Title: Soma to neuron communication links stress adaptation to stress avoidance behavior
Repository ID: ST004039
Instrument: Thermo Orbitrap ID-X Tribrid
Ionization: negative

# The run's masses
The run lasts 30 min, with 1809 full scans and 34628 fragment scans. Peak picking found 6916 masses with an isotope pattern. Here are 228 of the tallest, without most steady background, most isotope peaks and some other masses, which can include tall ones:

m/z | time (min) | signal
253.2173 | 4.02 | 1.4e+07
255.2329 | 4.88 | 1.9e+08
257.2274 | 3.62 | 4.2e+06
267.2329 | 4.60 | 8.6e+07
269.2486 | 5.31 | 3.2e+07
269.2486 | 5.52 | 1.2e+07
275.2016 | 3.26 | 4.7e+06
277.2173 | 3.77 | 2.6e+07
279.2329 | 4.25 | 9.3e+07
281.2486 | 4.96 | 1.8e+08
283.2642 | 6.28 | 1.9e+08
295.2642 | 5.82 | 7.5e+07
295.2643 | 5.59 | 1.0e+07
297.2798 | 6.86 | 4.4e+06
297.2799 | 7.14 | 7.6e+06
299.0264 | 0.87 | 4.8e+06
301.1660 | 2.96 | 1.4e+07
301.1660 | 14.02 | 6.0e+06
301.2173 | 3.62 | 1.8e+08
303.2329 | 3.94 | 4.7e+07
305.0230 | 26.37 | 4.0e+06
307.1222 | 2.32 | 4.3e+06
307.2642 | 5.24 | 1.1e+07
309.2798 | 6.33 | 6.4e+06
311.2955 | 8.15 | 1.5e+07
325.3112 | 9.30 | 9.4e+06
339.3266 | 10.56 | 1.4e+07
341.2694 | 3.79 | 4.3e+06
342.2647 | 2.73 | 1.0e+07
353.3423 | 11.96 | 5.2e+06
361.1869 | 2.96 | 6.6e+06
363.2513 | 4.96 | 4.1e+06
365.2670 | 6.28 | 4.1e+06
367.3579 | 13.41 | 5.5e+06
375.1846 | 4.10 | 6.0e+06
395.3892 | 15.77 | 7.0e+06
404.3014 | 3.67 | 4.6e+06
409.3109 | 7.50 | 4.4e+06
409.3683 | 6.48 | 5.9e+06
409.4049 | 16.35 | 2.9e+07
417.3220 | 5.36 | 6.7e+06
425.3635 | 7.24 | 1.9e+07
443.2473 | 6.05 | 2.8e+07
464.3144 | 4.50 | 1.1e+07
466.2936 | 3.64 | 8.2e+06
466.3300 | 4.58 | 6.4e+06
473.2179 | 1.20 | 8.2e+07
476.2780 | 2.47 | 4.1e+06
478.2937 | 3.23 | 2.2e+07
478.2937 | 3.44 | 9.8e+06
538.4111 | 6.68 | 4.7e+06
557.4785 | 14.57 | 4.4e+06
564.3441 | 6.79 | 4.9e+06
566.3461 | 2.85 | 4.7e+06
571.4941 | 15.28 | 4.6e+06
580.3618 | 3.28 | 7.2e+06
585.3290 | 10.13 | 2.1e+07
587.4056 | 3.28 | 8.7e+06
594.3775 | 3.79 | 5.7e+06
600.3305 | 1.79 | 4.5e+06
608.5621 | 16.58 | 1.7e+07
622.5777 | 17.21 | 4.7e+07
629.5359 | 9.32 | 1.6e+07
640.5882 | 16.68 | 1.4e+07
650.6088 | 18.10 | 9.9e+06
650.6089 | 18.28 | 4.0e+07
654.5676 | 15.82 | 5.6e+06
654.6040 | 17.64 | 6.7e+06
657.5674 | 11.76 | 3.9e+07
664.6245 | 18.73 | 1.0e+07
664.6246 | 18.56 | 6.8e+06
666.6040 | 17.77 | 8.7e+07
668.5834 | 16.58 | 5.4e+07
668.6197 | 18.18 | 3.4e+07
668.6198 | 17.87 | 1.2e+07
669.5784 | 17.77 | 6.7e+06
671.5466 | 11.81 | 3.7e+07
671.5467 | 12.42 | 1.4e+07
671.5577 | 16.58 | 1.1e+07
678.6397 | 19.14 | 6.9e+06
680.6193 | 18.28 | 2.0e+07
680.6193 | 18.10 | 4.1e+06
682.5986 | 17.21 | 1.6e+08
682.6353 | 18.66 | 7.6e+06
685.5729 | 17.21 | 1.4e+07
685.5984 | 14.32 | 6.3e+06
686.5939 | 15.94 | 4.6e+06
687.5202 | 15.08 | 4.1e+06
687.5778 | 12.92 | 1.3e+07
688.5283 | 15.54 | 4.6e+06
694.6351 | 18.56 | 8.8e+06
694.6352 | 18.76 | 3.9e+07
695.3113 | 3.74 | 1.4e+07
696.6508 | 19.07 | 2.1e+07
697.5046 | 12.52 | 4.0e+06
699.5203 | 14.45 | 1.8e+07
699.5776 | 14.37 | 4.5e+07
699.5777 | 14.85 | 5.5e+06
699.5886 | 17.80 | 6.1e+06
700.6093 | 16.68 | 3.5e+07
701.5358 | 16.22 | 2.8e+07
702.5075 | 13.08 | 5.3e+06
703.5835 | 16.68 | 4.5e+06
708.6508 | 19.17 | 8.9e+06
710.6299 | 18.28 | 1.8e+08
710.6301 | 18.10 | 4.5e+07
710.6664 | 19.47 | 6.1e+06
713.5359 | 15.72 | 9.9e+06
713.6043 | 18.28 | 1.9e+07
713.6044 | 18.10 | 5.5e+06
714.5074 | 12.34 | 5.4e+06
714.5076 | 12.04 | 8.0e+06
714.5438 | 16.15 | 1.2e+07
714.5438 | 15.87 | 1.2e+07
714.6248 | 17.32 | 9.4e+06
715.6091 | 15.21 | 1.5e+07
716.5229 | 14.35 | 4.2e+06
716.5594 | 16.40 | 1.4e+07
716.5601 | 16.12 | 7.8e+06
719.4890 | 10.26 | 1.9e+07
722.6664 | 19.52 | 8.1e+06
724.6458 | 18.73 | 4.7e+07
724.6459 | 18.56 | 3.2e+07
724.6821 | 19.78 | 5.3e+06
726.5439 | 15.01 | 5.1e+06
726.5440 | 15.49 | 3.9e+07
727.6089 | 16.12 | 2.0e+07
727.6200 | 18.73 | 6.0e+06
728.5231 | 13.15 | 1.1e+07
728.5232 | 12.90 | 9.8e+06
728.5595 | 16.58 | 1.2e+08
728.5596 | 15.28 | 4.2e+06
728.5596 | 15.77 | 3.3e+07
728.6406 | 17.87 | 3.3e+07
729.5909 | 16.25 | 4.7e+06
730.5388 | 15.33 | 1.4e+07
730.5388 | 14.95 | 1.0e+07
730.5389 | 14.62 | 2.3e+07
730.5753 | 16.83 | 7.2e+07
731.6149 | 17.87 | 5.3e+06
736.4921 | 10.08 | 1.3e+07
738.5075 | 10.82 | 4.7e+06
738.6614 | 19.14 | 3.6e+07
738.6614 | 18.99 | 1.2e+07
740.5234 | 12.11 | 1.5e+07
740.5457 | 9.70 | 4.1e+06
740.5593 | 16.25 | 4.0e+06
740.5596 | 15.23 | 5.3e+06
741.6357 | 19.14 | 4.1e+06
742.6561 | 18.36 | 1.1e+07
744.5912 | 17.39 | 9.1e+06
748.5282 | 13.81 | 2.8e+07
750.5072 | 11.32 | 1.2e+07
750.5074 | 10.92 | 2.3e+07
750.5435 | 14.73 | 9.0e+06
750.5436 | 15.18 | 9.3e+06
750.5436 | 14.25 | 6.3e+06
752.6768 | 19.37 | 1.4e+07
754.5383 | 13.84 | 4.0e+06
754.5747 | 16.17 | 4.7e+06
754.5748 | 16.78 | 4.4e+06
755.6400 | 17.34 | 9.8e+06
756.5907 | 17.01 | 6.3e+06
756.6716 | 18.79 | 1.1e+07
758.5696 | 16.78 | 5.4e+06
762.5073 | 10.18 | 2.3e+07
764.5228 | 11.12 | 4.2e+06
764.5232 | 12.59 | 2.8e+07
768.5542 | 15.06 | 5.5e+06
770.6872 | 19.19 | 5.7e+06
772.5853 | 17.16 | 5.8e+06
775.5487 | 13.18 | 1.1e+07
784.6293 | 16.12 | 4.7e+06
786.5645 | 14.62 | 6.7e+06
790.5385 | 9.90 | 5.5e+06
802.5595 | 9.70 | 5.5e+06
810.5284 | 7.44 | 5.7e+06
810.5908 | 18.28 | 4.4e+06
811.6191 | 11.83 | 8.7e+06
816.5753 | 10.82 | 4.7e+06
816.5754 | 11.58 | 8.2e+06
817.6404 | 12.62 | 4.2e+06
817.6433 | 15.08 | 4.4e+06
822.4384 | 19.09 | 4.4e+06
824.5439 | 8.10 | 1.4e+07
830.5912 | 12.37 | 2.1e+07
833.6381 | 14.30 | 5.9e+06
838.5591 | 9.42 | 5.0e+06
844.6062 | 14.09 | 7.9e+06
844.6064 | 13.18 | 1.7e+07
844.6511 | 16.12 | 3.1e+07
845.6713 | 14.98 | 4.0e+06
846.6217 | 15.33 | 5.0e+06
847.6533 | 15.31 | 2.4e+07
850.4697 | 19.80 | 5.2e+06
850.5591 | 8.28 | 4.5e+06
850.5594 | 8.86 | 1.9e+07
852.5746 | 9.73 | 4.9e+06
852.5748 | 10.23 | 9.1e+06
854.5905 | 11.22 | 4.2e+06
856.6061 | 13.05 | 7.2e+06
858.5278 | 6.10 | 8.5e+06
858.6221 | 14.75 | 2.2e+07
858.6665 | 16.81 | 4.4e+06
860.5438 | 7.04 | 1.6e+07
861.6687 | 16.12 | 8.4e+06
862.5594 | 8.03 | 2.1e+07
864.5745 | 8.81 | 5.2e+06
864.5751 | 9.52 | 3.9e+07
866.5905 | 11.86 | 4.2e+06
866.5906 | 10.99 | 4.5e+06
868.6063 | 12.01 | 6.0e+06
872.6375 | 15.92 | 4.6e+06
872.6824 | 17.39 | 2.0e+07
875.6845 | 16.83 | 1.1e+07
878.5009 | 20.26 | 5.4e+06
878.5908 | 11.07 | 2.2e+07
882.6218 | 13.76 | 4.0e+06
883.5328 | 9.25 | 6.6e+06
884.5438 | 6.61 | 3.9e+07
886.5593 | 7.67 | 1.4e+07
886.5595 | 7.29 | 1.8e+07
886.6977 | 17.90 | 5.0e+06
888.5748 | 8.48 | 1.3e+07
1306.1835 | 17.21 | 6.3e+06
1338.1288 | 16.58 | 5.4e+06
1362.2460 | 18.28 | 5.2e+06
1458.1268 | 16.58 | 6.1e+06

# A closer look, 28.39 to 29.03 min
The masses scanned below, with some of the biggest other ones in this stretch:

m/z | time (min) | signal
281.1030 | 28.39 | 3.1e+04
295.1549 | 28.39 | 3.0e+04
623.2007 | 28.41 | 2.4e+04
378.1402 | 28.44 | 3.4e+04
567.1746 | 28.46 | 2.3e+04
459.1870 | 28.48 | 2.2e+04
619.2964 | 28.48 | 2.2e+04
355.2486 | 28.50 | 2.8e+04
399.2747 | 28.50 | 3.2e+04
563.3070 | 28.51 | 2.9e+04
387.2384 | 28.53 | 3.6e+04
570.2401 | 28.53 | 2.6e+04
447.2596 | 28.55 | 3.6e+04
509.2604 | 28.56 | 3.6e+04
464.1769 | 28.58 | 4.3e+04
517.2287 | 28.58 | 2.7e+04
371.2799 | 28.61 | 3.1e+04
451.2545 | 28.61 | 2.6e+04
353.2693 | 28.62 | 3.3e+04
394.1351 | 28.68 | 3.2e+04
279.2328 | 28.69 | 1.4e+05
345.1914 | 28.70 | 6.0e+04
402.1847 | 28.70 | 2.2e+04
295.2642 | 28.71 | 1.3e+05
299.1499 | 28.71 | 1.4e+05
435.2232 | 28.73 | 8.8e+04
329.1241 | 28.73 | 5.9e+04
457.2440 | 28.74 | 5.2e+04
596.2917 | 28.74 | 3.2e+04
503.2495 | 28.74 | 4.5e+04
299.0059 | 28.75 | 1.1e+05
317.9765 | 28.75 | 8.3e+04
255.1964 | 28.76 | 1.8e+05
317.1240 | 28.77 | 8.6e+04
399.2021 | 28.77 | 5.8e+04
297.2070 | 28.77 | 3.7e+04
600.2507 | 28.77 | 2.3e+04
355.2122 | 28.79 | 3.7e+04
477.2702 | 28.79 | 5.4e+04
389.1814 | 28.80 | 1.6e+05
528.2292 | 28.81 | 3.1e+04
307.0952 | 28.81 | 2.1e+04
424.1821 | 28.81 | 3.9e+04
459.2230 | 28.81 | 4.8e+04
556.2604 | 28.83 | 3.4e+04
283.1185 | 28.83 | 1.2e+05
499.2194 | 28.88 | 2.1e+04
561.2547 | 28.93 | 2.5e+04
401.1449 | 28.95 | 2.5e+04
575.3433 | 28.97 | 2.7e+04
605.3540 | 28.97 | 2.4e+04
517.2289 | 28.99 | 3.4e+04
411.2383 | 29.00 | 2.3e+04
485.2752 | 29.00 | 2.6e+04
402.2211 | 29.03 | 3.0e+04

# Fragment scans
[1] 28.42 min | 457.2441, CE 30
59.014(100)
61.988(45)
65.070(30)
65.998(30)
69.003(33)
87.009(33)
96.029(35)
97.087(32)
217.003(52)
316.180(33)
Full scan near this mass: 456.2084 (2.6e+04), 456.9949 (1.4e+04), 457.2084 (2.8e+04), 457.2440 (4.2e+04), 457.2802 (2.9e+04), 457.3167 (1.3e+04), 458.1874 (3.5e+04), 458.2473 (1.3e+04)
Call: Best ion formula, uncertain: C23H37O9-. A better scan would help confirm this. Much of the strong signal is not assigned to this ion. The spectrum may be mixed.

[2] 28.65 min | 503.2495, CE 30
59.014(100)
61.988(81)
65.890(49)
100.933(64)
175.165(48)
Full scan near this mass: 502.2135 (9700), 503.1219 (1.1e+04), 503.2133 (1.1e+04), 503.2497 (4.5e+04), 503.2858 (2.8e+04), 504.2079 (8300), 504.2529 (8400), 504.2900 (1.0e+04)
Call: Best ion formula, uncertain: C24H39O11-. This ion alone may not settle the call. Much of the strong signal is not assigned to this ion. The spectrum may be mixed.

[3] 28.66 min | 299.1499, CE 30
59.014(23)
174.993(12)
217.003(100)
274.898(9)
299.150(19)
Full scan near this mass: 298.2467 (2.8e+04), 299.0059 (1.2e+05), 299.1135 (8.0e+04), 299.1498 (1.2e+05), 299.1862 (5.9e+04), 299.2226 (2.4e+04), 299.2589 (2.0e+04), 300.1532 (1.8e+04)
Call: Best ion formula, uncertain: C15H23O6-. This ion alone may not settle the call. Much of the strong signal is not assigned to this ion. The spectrum may be mixed.

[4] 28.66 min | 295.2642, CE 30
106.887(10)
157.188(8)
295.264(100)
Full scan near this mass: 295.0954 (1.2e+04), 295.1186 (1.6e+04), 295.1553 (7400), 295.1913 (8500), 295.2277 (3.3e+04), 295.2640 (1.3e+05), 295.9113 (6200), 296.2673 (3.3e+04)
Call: The ion is C19H35O2-. A better scan would help confirm this.

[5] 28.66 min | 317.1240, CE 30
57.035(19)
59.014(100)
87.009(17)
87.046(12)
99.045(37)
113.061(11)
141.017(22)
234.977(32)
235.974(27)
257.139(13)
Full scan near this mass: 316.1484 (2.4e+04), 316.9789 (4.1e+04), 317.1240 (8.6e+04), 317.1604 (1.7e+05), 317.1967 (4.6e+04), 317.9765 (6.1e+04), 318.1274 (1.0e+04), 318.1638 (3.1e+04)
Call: Best ion formula, uncertain: C14H21O8-. A better scan would help confirm this. (p = 0.84) The spectrum may be mixed.

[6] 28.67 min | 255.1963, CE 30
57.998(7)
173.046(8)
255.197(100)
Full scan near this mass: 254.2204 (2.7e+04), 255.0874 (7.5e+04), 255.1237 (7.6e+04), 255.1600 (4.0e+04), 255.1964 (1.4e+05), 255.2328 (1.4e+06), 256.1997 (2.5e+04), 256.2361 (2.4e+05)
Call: Best ion formula, uncertain: C15H27O3-. A better scan would help confirm this. The spectrum may be mixed.

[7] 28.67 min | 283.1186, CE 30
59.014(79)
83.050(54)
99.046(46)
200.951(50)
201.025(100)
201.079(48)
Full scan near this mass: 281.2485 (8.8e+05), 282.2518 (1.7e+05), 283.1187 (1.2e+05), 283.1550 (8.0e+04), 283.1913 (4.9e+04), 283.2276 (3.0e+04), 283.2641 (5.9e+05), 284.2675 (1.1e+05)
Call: Best ion formula, uncertain: C14H19O6-. A better scan would help confirm this. The spectrum may be mixed.

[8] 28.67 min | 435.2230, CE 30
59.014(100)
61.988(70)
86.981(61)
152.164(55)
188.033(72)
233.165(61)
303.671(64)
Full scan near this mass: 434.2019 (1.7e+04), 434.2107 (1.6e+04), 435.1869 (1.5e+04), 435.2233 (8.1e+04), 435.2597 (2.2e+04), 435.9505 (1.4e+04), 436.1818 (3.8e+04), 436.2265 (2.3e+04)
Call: Best ion formula, uncertain: C20H35O10-. A better scan would help confirm this. Much of the strong signal is not assigned to this ion.

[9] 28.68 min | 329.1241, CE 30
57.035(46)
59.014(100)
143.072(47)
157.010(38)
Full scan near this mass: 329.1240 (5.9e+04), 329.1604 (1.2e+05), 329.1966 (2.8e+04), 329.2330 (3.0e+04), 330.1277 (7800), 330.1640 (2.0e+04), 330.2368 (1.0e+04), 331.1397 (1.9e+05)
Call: Best ion formula, uncertain: C15H21O8-. (p = 0.81) The spectrum may be mixed.

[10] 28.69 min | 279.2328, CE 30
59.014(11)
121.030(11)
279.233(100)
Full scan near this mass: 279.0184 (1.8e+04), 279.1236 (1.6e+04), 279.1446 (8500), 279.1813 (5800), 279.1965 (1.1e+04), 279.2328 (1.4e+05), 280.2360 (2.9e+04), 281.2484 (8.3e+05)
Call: The ion is C18H31O2-. A better scan would help confirm this.

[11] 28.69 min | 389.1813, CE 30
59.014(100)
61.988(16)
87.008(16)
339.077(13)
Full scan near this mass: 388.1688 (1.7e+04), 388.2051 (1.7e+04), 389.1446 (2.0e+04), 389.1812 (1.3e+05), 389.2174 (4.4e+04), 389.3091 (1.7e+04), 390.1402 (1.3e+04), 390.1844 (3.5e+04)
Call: The ion is C18H29O9-. A better scan would help confirm this. (p = 0.96)

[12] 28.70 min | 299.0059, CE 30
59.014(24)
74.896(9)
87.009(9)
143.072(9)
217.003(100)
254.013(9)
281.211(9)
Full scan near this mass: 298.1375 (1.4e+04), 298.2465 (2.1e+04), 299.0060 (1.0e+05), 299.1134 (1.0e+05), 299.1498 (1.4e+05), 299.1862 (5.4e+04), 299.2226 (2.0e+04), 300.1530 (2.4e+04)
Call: No annotation. The spectrum may be mixed.

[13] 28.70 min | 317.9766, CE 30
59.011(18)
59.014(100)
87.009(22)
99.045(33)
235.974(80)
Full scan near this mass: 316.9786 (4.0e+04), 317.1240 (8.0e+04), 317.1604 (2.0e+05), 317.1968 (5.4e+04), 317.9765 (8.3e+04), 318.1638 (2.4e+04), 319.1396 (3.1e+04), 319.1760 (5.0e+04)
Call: Probably not a sample metabolite as such: salt cluster ion, C6H11NO8PNaK-. (p = 0.83) The spectrum may be mixed.

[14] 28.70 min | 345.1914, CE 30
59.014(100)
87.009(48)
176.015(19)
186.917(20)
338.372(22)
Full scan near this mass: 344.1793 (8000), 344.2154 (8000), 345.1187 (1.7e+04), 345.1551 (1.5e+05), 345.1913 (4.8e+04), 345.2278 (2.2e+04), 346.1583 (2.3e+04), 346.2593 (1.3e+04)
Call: Best ion formula, uncertain: C17H29O7-. (p = 0.83) The spectrum may be mixed.

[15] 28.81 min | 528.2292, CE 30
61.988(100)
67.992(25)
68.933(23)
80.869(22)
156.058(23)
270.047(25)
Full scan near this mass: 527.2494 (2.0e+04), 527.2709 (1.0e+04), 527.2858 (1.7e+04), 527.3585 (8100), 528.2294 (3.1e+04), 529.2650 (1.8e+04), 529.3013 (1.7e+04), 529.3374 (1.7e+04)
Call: Tentative formulas, best first: C21H38NO14- 0.42.

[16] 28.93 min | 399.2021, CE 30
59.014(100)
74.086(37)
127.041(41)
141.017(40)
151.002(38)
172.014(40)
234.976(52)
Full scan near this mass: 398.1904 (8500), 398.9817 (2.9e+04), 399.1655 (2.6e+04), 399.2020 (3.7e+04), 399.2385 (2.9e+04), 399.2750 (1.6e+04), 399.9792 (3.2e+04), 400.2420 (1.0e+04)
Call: Best ion formula, uncertain: C20H31O8-. A better scan would help confirm this. Much of the strong signal is not assigned to this ion. The spectrum may be mixed.

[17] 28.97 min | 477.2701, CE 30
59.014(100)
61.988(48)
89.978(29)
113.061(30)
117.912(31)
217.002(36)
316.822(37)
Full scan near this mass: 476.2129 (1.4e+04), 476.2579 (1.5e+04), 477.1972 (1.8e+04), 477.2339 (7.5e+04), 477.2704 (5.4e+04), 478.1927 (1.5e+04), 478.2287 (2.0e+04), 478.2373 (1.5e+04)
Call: Best ion formula, uncertain: C23H41O10-. This ion alone may not settle the call. Much of the strong signal is not assigned to this ion. The spectrum may be mixed.

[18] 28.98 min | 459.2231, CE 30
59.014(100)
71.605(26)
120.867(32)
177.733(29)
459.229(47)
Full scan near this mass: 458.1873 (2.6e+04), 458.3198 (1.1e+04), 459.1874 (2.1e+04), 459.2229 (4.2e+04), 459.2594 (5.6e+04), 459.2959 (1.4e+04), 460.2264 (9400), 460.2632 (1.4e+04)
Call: Best ion formula, uncertain: C22H35O10-. A better scan would help confirm this. (p = 0.83) The spectrum may be mixed.

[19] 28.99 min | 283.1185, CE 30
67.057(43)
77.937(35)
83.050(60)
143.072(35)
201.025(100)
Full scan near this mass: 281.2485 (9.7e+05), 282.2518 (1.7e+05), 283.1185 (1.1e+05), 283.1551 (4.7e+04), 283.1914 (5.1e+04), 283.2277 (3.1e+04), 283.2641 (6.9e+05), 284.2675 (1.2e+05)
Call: Best ion formula, uncertain: C14H19O6-. A better scan would help confirm this. The spectrum may be mixed.

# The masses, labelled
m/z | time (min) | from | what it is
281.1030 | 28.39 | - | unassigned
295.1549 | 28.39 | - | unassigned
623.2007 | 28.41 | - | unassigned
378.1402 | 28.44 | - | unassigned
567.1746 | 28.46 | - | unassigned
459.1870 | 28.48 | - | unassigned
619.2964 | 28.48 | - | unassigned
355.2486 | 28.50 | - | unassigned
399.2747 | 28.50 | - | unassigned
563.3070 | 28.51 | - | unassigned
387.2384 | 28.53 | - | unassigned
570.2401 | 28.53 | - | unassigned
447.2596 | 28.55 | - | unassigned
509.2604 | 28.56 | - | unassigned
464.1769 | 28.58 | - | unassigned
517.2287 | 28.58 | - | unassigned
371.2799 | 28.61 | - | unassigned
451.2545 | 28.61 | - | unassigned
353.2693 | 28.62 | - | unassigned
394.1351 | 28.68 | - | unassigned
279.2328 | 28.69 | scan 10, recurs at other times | probably C18H31O2- (perhaps background, or a peak's tail)
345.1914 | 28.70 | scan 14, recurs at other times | tentatively C17H29O7- (the spectrum may be mixed) (perhaps background, or a peak's tail)
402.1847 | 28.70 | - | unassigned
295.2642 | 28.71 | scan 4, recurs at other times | probably C19H35O2- (perhaps background, or a peak's tail)
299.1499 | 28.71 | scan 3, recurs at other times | tentatively C15H23O6- (the spectrum may be mixed) (perhaps background, or a peak's tail)
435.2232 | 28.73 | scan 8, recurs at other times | tentatively C20H35O10- (the spectrum may be mixed) (perhaps background, or a peak's tail)
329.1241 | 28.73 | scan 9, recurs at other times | tentatively C15H21O8- (the spectrum may be mixed) (perhaps background, or a peak's tail)
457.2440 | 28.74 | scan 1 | tentatively C23H37O9- (the spectrum may be mixed)
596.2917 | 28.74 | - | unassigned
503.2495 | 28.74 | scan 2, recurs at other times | tentatively C24H39O11- (the spectrum may be mixed) (perhaps background, or a peak's tail)
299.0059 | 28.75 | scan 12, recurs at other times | unassigned (perhaps background, or a peak's tail)
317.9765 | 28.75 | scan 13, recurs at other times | probably a salt cluster ion (perhaps background, or a peak's tail)
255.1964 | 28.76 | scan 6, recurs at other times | tentatively C15H27O3- (the spectrum may be mixed) (perhaps background, or a peak's tail)
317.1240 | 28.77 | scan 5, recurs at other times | tentatively C14H21O8- (the spectrum may be mixed) (perhaps background, or a peak's tail)
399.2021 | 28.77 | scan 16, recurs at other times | tentatively C20H31O8- (the spectrum may be mixed) (perhaps background, or a peak's tail)
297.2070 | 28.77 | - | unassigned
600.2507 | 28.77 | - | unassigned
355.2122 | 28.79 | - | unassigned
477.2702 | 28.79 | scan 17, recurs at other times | tentatively C23H41O10- (the spectrum may be mixed) (perhaps background, or a peak's tail)
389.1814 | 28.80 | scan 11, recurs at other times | probably C18H29O9- (perhaps background, or a peak's tail)
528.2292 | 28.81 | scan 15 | unassigned
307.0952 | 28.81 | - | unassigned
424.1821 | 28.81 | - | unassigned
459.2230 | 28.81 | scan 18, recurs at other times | tentatively C22H35O10- (the spectrum may be mixed) (perhaps background, or a peak's tail)
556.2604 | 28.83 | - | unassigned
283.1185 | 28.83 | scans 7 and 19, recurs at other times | tentatively C14H19O6- (the spectrum may be mixed) (perhaps background, or a peak's tail)
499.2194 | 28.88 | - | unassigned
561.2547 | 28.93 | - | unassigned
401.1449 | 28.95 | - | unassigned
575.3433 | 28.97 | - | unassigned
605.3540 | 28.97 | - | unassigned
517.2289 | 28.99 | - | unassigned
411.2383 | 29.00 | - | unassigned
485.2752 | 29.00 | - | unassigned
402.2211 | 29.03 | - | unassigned